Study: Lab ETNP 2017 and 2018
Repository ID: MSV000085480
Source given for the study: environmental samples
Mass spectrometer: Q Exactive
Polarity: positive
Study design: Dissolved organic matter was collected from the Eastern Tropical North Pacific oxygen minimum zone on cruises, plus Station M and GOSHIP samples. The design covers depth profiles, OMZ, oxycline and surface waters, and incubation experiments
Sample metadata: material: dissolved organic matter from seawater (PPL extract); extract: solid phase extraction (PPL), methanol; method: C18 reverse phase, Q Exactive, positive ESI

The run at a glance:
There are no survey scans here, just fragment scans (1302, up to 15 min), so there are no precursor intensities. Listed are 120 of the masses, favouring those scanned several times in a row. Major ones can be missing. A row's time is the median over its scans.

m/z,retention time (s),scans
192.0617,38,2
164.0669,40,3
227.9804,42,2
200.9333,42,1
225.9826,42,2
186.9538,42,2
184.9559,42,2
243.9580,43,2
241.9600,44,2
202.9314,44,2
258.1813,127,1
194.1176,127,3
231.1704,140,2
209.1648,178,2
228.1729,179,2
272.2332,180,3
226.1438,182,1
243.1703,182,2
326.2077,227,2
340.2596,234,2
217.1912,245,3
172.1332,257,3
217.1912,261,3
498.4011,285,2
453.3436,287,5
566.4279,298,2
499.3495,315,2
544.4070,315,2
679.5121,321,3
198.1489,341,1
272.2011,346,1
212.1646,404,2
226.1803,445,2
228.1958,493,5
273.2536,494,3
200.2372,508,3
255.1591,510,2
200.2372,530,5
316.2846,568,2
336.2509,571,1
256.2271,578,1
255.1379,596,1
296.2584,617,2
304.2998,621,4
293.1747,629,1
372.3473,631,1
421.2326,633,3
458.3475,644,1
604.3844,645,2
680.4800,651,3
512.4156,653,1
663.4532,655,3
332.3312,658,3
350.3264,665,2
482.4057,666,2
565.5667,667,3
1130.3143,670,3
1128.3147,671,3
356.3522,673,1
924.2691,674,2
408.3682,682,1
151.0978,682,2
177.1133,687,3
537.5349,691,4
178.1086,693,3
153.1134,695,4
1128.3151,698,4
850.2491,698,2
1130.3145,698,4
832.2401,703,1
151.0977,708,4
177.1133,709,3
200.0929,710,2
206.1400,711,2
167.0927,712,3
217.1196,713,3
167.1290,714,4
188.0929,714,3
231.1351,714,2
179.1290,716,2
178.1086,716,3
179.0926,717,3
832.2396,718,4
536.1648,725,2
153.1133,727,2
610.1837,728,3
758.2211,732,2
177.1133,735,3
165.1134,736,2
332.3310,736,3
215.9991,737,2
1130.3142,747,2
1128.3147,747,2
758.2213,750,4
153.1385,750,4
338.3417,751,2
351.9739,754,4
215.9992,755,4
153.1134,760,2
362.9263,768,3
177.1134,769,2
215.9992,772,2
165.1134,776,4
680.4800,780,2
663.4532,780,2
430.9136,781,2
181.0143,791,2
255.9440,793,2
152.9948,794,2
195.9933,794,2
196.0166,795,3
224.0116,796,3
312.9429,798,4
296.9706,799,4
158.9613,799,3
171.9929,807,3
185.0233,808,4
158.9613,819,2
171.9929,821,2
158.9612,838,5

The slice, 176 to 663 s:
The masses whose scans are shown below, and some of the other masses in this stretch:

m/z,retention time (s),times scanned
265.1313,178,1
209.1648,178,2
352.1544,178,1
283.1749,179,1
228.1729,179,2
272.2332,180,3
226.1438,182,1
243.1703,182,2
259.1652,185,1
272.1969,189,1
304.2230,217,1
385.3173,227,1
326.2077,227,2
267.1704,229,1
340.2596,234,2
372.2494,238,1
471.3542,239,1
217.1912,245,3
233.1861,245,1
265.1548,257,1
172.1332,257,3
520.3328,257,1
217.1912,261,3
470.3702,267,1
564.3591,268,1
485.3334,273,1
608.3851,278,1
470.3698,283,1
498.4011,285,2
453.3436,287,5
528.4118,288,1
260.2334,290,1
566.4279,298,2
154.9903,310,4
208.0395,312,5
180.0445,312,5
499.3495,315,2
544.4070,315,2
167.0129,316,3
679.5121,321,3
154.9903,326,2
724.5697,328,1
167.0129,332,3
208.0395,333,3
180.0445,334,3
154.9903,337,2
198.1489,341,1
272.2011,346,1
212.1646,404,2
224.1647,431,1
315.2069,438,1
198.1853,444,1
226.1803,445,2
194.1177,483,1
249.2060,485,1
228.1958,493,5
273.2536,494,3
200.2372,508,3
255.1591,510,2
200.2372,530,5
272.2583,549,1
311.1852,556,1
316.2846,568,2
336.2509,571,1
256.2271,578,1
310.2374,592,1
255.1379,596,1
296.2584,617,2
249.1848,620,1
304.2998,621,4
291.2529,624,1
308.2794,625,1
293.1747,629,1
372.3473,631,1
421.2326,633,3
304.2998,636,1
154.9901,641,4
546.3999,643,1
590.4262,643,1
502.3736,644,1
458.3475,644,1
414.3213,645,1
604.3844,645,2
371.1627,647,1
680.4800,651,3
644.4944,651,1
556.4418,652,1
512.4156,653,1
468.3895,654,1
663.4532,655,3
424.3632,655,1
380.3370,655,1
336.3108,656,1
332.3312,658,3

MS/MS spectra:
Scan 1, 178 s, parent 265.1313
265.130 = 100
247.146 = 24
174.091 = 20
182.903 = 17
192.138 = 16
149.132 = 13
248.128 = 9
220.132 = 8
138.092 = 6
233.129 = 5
Composition C12H22KN2O2+; not identified further. Another ion of the same compound would help confirm this.

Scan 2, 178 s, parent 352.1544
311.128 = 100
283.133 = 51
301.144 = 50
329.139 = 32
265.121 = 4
Composition C21H22NO4+; not identified further. Another ion of the same compound would help confirm this.
Peaks:
- 311.128 = C19H19O4+ loss of C2H3N
- 283.133 = C18H19O3+ loss of C3H3NO

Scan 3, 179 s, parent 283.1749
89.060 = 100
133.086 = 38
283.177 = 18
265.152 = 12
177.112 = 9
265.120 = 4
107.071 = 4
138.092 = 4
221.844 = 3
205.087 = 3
[M+H]+ of C12H26O7, probably Hexaethylene glycol, OCCOCCOCCOCCOCCOCCO. Class: Organooxygen compounds.
Candidates for C12H26O7 [M+H]+, with the chance of each:
- Hexaethylene glycol, OCCOCCOCCOCCOCCOCCO 82%
- something else 18%
Peaks:
- 283.177 = precursor
- 177.112 = C8H17O4+
- 133.086 = C6H13O3+
- 89.060 = C4H9O2+

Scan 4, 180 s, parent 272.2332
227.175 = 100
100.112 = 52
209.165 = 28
Formula candidates: C14H30N3O2+ 0.84. The first would be C14H29N3O2 as [M+H]+. Under C14H30N3O2+: peaks explained: 227.175 C12H23N2O2+, 209.165 C12H21N2O+, 100.112 C6H14N+. Neutral losses: C2H7N to 227.175.

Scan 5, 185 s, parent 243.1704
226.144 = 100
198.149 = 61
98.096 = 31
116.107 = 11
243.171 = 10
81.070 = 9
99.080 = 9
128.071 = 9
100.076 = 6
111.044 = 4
Composition C12H23N2O3+; not identified further.
Candidates for C12H22N2O3 [M+H]+, with the chance of each:
- NC(=O)CCCCC(=O)NCCCCCC=O (in silico) 11%
- something else 89%
Peaks:
- 243.171 = precursor
- 226.144 = C12H20NO3+ loss of NH3
- 198.149 = C11H20NO2+ loss of CH3NO
- 128.071 = C6H10NO2+
- 116.107 = C6H14NO+
- 111.044 = C6H7O2+
- 100.076 = C5H10NO+
- 99.080 = C6H11O+
- 98.096 = C6H12N+
- 81.070 = C6H9+

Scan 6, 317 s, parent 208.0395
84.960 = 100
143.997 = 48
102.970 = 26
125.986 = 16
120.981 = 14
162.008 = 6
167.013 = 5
Reads as calcium adduct ion (CaC7H10N3O2+).

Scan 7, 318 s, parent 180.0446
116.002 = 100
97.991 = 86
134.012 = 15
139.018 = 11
Reads as calcium adduct ion (CaC6H10N3O+).

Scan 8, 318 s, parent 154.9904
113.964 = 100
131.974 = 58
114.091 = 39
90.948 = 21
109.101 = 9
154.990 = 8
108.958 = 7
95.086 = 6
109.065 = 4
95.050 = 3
Reads as iron adduct ion (FeC4H7N2O+).

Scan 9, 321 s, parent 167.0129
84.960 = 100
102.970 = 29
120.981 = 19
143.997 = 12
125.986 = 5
Likely inorganic or metal-containing ion.

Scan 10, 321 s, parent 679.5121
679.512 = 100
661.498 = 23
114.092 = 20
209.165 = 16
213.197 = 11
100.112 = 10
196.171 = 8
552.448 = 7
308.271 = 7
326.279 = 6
Likely formula C36H66N6O6 ([M+H]+, ion C36H67N6O6+). This scan alone may not settle the call.
Peaks:
- 679.512 = precursor
- 552.448 = C30H58N5O4+
- 213.197 = C12H25N2O+
- 209.165 = C12H21N2O+
- 114.092 = C6H12NO+
- 100.112 = C6H14N+

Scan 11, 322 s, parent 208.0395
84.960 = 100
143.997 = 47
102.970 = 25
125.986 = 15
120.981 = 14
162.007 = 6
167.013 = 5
Reads as calcium adduct ion (CaC7H10N3O2+).

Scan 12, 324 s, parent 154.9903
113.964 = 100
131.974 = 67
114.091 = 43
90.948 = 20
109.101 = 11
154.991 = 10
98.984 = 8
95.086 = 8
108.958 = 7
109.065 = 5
Reads as iron adduct ion (FeC4H7N2O+).

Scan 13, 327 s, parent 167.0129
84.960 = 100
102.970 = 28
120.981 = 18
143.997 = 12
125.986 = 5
Likely inorganic or metal-containing ion.

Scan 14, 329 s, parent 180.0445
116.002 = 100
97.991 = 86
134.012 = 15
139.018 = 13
Reads as calcium adduct ion (CaC6H10N3O+).

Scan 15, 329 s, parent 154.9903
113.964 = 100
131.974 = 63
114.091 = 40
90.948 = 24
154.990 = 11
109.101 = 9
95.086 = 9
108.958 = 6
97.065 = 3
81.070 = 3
Reads as iron adduct ion (FeC4H7N2O+).

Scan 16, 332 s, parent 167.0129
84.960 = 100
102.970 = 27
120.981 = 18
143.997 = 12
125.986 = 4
Likely inorganic or metal-containing ion.

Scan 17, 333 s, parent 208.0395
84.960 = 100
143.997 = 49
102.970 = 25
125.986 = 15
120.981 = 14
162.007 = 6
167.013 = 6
Reads as calcium adduct ion (CaC7H10N3O2+).

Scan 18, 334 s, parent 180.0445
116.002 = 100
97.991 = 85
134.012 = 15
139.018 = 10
Reads as calcium adduct ion (CaC6H10N3O+).

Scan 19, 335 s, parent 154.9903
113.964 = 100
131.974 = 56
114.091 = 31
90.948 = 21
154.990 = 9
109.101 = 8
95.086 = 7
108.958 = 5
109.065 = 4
Reads as iron adduct ion (FeC4H7N2O+).

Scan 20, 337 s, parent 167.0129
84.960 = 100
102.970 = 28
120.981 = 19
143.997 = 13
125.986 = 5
Likely inorganic or metal-containing ion.

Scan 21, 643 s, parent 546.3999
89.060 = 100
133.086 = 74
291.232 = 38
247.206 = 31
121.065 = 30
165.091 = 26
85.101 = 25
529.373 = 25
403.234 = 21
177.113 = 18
[M+NH4]+ of C29H52O8; a weak lead is CCCCCCCCCc1ccc(OCCOCCOCCOCCOCCOCCOCCO)cc1 or something close to it.
Candidates for C29H52O8 [M+NH4]+, with the chance of each:
- CCCCCCCCCc1ccc(OCCOCCOCCOCCOCCOCCOCCO)cc1 22%
- CCCCCCC(C)(C)c1ccc(OCCOCCOCCOCCOCCOCCOCCO)cc1 18%
- something else 60%
Peaks:
- 529.373 = C29H53O8+ loss of NH3
- 403.234 = C20H35O8+
- 291.232 = C19H31O2+
- 247.206 = C17H27O+
- 165.091 = C10H13O2+
- 121.065 = C8H9O+
- 85.101 = C6H13+

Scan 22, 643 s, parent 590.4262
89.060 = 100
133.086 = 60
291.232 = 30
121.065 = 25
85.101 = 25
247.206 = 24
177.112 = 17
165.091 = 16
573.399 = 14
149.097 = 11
[M+NH4]+ of C31H56O9; a weak lead is CCCCCCCCCc1ccc(OCCOCCOCCOCCOCCOCCOCCOCCO)cc1 or something close to it. Class: Phenol ethers.
Candidates for C31H56O9 [M+NH4]+, with the chance of each:
- CCCCCCCCCc1ccc(OCCOCCOCCOCCOCCOCCOCCOCCO)cc1 30%
- CCCCCCC(C)(C)c1ccc(OCCOCCOCCOCCOCCOCCOCCOCCO)cc1 20%
- something else 50%
Peaks:
- 573.399 = C31H57O9+ loss of NH3
- 291.232 = C19H31O2+
- 247.206 = C17H27O+
- 165.091 = C10H13O2+
- 149.097 = C10H13O+
- 121.065 = C8H9O+
- 85.101 = C6H13+

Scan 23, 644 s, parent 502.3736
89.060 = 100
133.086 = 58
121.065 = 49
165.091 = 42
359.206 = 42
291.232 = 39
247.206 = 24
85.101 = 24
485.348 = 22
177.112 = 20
Likely formula C27H48O7 ([M+NH4]+, ion C27H52NO7+).
Candidates for C27H48O7 [M+NH4]+, with the chance of each:
- CCCCCCC(C)(C)c1ccc(OCCOCCOCCOCCOCCOCCO)cc1 21%
- CCCCCCCCCc1ccc(OCCOCCOCCOCCOCCOCCO)cc1 14%
- something else 65%
Peaks:
- 485.348 = C27H49O7+ loss of NH3
- 359.206 = C18H31O7+
- 247.206 = C17H27O+
- 165.091 = C10H13O2+
- 121.065 = C8H9O+
- 85.101 = C6H13+

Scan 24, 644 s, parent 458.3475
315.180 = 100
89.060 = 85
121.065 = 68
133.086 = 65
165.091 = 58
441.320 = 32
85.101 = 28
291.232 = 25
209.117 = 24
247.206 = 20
Likely formula C25H44O6 ([M+NH4]+, ion C25H48NO6+). Class: Benzene and substituted derivatives.
Candidates for C25H44O6 [M+NH4]+, with the chance of each:
- CCCCCCC(C)(C)c1ccc(OCCOCCOCCOCCOCCO)cc1 28%
- CCCCCCCCCc1ccc(OCCOCCOCCOCCOCCO)cc1 14%
- something else 58%
Peaks:
- 441.320 = C25H45O6+ loss of NH3
- 315.180 = C16H27O6+
- 247.206 = C17H27O+
- 209.117 = C12H17O3+
- 165.091 = C10H13O2+
- 121.065 = C8H9O+
- 85.101 = C6H13+

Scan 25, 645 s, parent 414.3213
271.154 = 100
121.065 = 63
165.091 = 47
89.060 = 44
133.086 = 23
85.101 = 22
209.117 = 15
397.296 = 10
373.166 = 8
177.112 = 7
Likely formula C23H40O5 ([M+NH4]+, ion C23H44NO5+).
Peaks:
- 397.296 = C23H41O5+ loss of NH3
- 271.154 = C14H23O5+
- 209.117 = C12H17O3+
- 165.091 = C10H13O2+
- 121.065 = C8H9O+
- 85.101 = C6H13+

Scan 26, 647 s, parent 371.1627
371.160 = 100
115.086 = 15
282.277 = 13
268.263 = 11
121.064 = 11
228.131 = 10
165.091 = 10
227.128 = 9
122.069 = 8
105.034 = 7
Likely siloxane background ion. This scan alone may not settle the call.

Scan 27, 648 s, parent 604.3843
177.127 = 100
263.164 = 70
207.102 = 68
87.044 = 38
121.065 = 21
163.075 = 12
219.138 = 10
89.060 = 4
[M+NH4]+ of C34H50O8, probably Cc1cc(CCC(=O)OCCOCCOCCOC(=O)CCc2cc(C)c(O)c(C(C)(C)C)c2)cc(C(C)(C)C)c1O. Class: Benzene and substituted derivatives.
Candidates for C34H50O8 [M+NH4]+, with the chance of each:
- Cc1cc(CCC(=O)OCCOCCOCCOC(=O)CCc2cc(C)c(O)c(C(C)(C)C)c2)cc(C(C)(C)C)c1O 84%
- something else 16%
Peaks:
- 263.164 = C16H23O3+
- 219.138 = C14H19O2+
- 207.102 = C12H15O3+
- 177.127 = C12H17O+
- 163.075 = C10H11O2+
- 121.065 = C8H9O+
- 87.044 = C4H7O2+

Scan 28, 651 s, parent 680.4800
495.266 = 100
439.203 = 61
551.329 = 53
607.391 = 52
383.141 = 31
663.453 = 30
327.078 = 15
[M+NH4]+ of C42H63O4P, probably Tris(2,4-di-tert-butylphenyl)phosphate, CC(C)(C)c1ccc(OP(=O)(Oc2ccc(C(C)(C)C)cc2C(C)(C)C)Oc2ccc(C(C)(C)C)cc2C(C)(C)C)c(C(C)(C)C)c1.
Candidates for C42H63O4P [M+NH4]+, with the chance of each:
- Tris(2,4-di-tert-butylphenyl)phosphate, CC(C)(C)c1ccc(OP(=O)(Oc2ccc(C(C)(C)C)cc2C(C)(C)C)Oc2ccc(C(C)(C)C)cc2C(C)(C)C)c(C(C)(C)C)c1 84%
- something else 16%
Peaks:
- 663.453 = C42H64O4P+ loss of NH3
- 607.391 = C38H56O4P+ loss of C4H11N
- 551.329 = C34H48O4P+
- 495.266 = C30H40O4P+
- 439.203 = C26H32O4P+
- 383.141 = C22H24O4P+
- 327.078 = C18H16O4P+

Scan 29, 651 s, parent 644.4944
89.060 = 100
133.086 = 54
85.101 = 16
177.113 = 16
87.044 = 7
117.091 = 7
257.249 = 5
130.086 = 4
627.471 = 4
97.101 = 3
[M+NH4]+ of C32H66O11; a weak lead is CCCCCCCCCCCCOCCOCCOCCOCCOCCOCCOCCOCCOCCOCCO or something close to it. Class: Organooxygen compounds.
Peaks:
- 257.249 = C16H33O2+
- 177.113 = C8H17O4+
- 133.086 = C6H13O3+
- 117.091 = C6H13O2+
- 89.060 = C4H9O2+
- 87.044 = C4H7O2+
- 85.101 = C6H13+

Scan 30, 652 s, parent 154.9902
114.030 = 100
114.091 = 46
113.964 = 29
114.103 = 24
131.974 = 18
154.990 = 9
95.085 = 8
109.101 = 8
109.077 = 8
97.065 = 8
No confident match or formula.

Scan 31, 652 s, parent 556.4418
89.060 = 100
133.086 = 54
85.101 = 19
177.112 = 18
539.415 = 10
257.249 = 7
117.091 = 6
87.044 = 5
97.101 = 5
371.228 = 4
[M+NH4]+ of C28H58O9; a weak lead is Octaethylene glycol monododecyl ether, CCCCCCCCCCCCOCCOCCOCCOCCOCCOCCOCCOCCO or something close to it.
Peaks:
- 539.415 = C28H59O9+ loss of NH3
- 371.228 = C16H35O9+
- 177.112 = C8H17O4+
- 133.086 = C6H13O3+
- 117.091 = C6H13O2+
- 97.101 = C7H13+
- 89.060 = C4H9O2+
- 87.044 = C4H7O2+
- 85.101 = C6H13+

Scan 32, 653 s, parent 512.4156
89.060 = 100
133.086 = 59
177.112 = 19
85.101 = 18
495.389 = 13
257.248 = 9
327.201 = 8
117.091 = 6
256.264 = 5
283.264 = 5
[M+NH4]+ of C26H54O8; probably Dodecylheptaglycol, CCCCCCCCCCCCOCCOCCOCCOCCOCCOCCOCCO or a near isomer. Class: Organooxygen compounds.
Peaks:
- 495.389 = C26H55O8+ loss of NH3
- 327.201 = C14H31O8+
- 257.248 = C16H33O2+
- 256.264 = C16H34NO+
- 177.112 = C8H17O4+
- 133.086 = C6H13O3+
- 117.091 = C6H13O2+
- 89.060 = C4H9O2+
- 85.101 = C6H13+

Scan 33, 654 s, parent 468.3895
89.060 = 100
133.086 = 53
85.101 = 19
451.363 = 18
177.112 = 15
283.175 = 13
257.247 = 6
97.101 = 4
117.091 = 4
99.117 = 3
Likely formula C24H50O7 ([M+NH4]+, ion C24H54NO7+). Class: Organooxygen compounds.
Candidates for C24H50O7 [M+NH4]+, with the chance of each:
- Hexaethylene glycol monododecyl ether, CCCCCCCCCCCCOCCOCCOCCOCCOCCOCCO 38%
- CCCCCCCCCCC(C)OCCOCCOCCOCCOCCOCCO (in silico) 5%
- something else 57%
Peaks:
- 451.363 = C24H51O7+ loss of NH3
- 283.175 = C12H27O7+
- 257.247 = C16H33O2+
- 97.101 = C7H13+
- 85.101 = C6H13+

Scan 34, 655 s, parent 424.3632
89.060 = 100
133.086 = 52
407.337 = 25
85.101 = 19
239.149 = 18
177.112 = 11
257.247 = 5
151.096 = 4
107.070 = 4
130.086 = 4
[M+NH4]+ of C22H46O6; probably Laureth-5, CCCCCCCCCCCCOCCOCCOCCOCCOCCO or a near isomer. Class: Organooxygen compounds.
Peaks:
- 407.337 = C22H47O6+ loss of NH3
- 239.149 = C10H23O6+
- 151.096 = C6H15O4+
- 85.101 = C6H13+

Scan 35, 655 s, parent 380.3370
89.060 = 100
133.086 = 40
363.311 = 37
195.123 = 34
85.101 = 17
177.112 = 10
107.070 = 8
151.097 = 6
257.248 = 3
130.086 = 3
[M+NH4]+ of C20H42O5; probably 3,6,9,12-Tetraoxatetracosan-1-ol, CCCCCCCCCCCCOCCOCCOCCOCCO or a near isomer. Class: Organooxygen compounds.
Peaks:
- 363.311 = C20H43O5+ loss of NH3
- 195.123 = C8H19O5+
- 151.097 = C6H15O4+
- 107.070 = C4H11O3+
- 85.101 = C6H13+

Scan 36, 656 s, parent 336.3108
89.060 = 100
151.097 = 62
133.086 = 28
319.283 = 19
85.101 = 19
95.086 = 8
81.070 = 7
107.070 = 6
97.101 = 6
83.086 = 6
[M+NH4]+ of C18H38O4; probably Triethylene Glycol Monododecyl Ether, CCCCCCCCCCCCOCCOCCOCCO or a near isomer. Class: Organooxygen compounds.
Peaks:
- 151.097 = C6H15O4+
- 107.070 = C4H11O3+
- 97.101 = C7H13+
- 95.086 = C7H11+
- 85.101 = C6H13+
- 83.086 = C6H11+
- 81.070 = C6H9+

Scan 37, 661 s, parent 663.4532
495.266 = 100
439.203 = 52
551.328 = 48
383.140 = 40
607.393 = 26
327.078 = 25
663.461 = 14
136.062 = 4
Appears at about the same time as scan 28, and together they fit one molecule, C42H63O4P, as [M+NH4]+ there and [M+H]+ here. Putatively Tris(2,4-di-tert-butylphenyl)phosphate (C42H63O4P, [M+H]+): CC(C)(C)c1ccc(OP(=O)(Oc2ccc(C(C)(C)C)cc2C(C)(C)C)Oc2ccc(C(C)(C)C)cc2C(C)(C)C)c(C(C)(C)C)c1. Belongs to Organic phosphoric acids and derivatives.
Peaks:
- 663.461 = precursor
- 607.393 = C38H56O4P+ loss of C4H8
- 551.328 = C34H48O4P+
- 495.266 = C30H40O4P+
- 439.203 = C26H32O4P+
- 383.140 = C22H24O4P+

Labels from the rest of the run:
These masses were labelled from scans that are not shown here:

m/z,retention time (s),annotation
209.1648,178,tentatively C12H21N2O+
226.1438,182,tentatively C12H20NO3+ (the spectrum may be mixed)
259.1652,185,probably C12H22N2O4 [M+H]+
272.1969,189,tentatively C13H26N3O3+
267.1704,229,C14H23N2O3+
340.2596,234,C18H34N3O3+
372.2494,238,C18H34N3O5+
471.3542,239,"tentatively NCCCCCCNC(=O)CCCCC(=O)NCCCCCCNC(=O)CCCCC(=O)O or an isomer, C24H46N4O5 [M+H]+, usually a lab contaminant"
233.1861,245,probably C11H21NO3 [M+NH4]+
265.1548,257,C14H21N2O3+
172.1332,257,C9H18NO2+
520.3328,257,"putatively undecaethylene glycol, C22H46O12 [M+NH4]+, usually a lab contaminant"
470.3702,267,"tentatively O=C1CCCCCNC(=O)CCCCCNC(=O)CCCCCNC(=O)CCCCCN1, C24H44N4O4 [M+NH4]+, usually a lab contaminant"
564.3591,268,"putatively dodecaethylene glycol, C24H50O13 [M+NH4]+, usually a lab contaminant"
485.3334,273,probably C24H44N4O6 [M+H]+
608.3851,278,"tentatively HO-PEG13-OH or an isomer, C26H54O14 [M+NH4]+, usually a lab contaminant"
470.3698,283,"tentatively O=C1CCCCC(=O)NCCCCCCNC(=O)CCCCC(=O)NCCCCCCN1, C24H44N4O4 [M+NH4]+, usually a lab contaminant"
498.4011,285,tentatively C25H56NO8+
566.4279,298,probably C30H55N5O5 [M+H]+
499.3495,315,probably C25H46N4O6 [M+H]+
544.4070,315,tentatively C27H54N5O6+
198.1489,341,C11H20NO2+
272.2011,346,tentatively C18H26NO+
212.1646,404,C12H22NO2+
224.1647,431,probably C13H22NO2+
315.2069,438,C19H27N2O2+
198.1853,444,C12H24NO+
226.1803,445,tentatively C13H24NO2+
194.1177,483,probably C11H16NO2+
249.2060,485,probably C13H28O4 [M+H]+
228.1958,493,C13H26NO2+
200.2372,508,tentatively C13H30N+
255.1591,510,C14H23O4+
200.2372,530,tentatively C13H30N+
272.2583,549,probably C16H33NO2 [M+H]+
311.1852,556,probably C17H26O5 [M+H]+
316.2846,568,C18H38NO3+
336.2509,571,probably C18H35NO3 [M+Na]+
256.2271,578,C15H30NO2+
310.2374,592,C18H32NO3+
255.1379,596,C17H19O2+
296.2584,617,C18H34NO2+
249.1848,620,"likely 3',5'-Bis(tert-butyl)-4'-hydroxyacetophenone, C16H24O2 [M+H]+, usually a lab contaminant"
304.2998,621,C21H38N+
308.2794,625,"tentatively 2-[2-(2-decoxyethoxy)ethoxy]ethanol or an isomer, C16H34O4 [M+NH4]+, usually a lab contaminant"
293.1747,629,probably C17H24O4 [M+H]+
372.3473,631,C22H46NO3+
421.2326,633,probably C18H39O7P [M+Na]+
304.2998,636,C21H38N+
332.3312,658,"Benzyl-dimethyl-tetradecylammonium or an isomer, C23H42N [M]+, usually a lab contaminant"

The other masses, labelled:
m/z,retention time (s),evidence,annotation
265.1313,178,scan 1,probably C12H22KN2O2+
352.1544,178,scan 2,probably C21H22NO4+
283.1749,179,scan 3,"likely Hexaethylene glycol, C12H26O7 [M+H]+, usually a lab contaminant"
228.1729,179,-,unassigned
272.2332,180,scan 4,unassigned
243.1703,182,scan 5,C12H23N2O3+
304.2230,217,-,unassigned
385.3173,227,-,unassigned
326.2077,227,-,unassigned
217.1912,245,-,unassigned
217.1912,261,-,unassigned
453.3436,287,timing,"probably [M+H]+ of the molecule that gives 470.3698 (tentatively O=C1CCCCC(=O)NCCCCCCNC(=O)CCCCC(=O)NCCCCCCN1), usually a lab contaminant"
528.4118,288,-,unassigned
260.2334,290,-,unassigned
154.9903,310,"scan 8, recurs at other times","probably an iron adduct ion (perhaps background, or a peak's tail)"
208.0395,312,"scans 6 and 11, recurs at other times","probably a calcium adduct ion (perhaps background, or a peak's tail)"
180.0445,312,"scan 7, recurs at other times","probably a calcium adduct ion (perhaps background, or a peak's tail)"
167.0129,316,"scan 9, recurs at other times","probably an inorganic or metal-containing ion (perhaps background, or a peak's tail)"
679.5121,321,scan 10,probably C36H66N6O6 [M+H]+
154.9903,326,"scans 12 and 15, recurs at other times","probably an iron adduct ion (perhaps background, or a peak's tail)"
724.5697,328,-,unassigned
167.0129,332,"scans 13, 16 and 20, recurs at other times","probably an inorganic or metal-containing ion (perhaps background, or a peak's tail)"
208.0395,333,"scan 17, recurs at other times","probably a calcium adduct ion (perhaps background, or a peak's tail)"
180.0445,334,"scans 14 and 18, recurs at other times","probably a calcium adduct ion (perhaps background, or a peak's tail)"
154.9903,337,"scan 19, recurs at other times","probably an iron adduct ion (perhaps background, or a peak's tail)"
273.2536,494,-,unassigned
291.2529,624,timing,"probably [M+H]+ of the molecule that gives 308.2794 (tentatively 2-[2-(2-decoxyethoxy)ethoxy]ethanol or an isomer), usually a lab contaminant"
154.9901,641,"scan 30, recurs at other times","unassigned (perhaps background, or a peak's tail)"
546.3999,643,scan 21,"tentatively CCCCCCCCCc1ccc(OCCOCCOCCOCCOCCOCCOCCO)cc1 or an isomer, C29H52O8 [M+NH4]+, usually a lab contaminant"
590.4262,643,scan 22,"tentatively CCCCCCCCCc1ccc(OCCOCCOCCOCCOCCOCCOCCOCCO)cc1 or an isomer, C31H56O9 [M+NH4]+, usually a lab contaminant"
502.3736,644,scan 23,"probably C27H48O7 [M+NH4]+, in a PEG-type series, so probably a contaminant"
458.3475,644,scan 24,"probably C25H44O6 [M+NH4]+, in a PEG-type series, so probably a contaminant"
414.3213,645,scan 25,"probably C23H40O5 [M+NH4]+, in a PEG-type series, so probably a contaminant"
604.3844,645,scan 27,"likely Cc1cc(CCC(=O)OCCOCCOCCOC(=O)CCc2cc(C)c(O)c(C(C)(C)C)c2)cc(C(C)(C)C)c1O, C34H50O8 [M+NH4]+, usually a lab contaminant"
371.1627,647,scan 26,probably a siloxane background ion
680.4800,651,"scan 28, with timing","probably [M+NH4]+ of the molecule that gives 663.4532 (putatively Tris(2,4-di-tert-butylphenyl)phosphate), usually a lab contaminant"
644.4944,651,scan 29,"tentatively CCCCCCCCCCCCOCCOCCOCCOCCOCCOCCOCCOCCOCCOCCO or an isomer, C32H66O11 [M+NH4]+, usually a lab contaminant"
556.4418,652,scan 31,"tentatively Octaethylene glycol monododecyl ether or an isomer, C28H58O9 [M+NH4]+, usually a lab contaminant"
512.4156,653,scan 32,"likely Dodecylheptaglycol or an isomer, C26H54O8 [M+NH4]+, usually a lab contaminant"
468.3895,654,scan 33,"probably C24H50O7 [M+NH4]+, in a PEG-type series, so probably a contaminant"
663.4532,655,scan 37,"putatively Tris(2,4-di-tert-butylphenyl)phosphate, C42H63O4P [M+H]+, usually a lab contaminant"
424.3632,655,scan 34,"likely Laureth-5 or an isomer, C22H46O6 [M+NH4]+, usually a lab contaminant"
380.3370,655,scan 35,"likely 3,6,9,12-Tetraoxatetracosan-1-ol or an isomer, C20H42O5 [M+NH4]+, usually a lab contaminant"
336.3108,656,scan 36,"likely Triethylene Glycol Monododecyl Ether or an isomer, C18H38O4 [M+NH4]+, usually a lab contaminant"

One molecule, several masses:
- At 283 s, 2 masses probably come from one molecule, tentatively O=C1CCCCC(=O)NCCCCCCNC(=O)CCCCC(=O)NCCCCCCN1 (C24H44N4O4), usually a lab contaminant: 470.3698 [M+NH4]+ and 453.3436 [M+H]+.
- At 625 s, 2 masses probably come from one molecule, tentatively 2-[2-(2-decoxyethoxy)ethoxy]ethanol or an isomer (C16H34O4), usually a lab contaminant: 308.2794 [M+NH4]+ and 291.2529 [M+H]+.
- At 655 s, 2 masses probably come from one molecule, putatively Tris(2,4-di-tert-butylphenyl)phosphate (C42H63O4P), usually a lab contaminant: 663.4532 [M+H]+ and 680.4800 [M+NH4]+.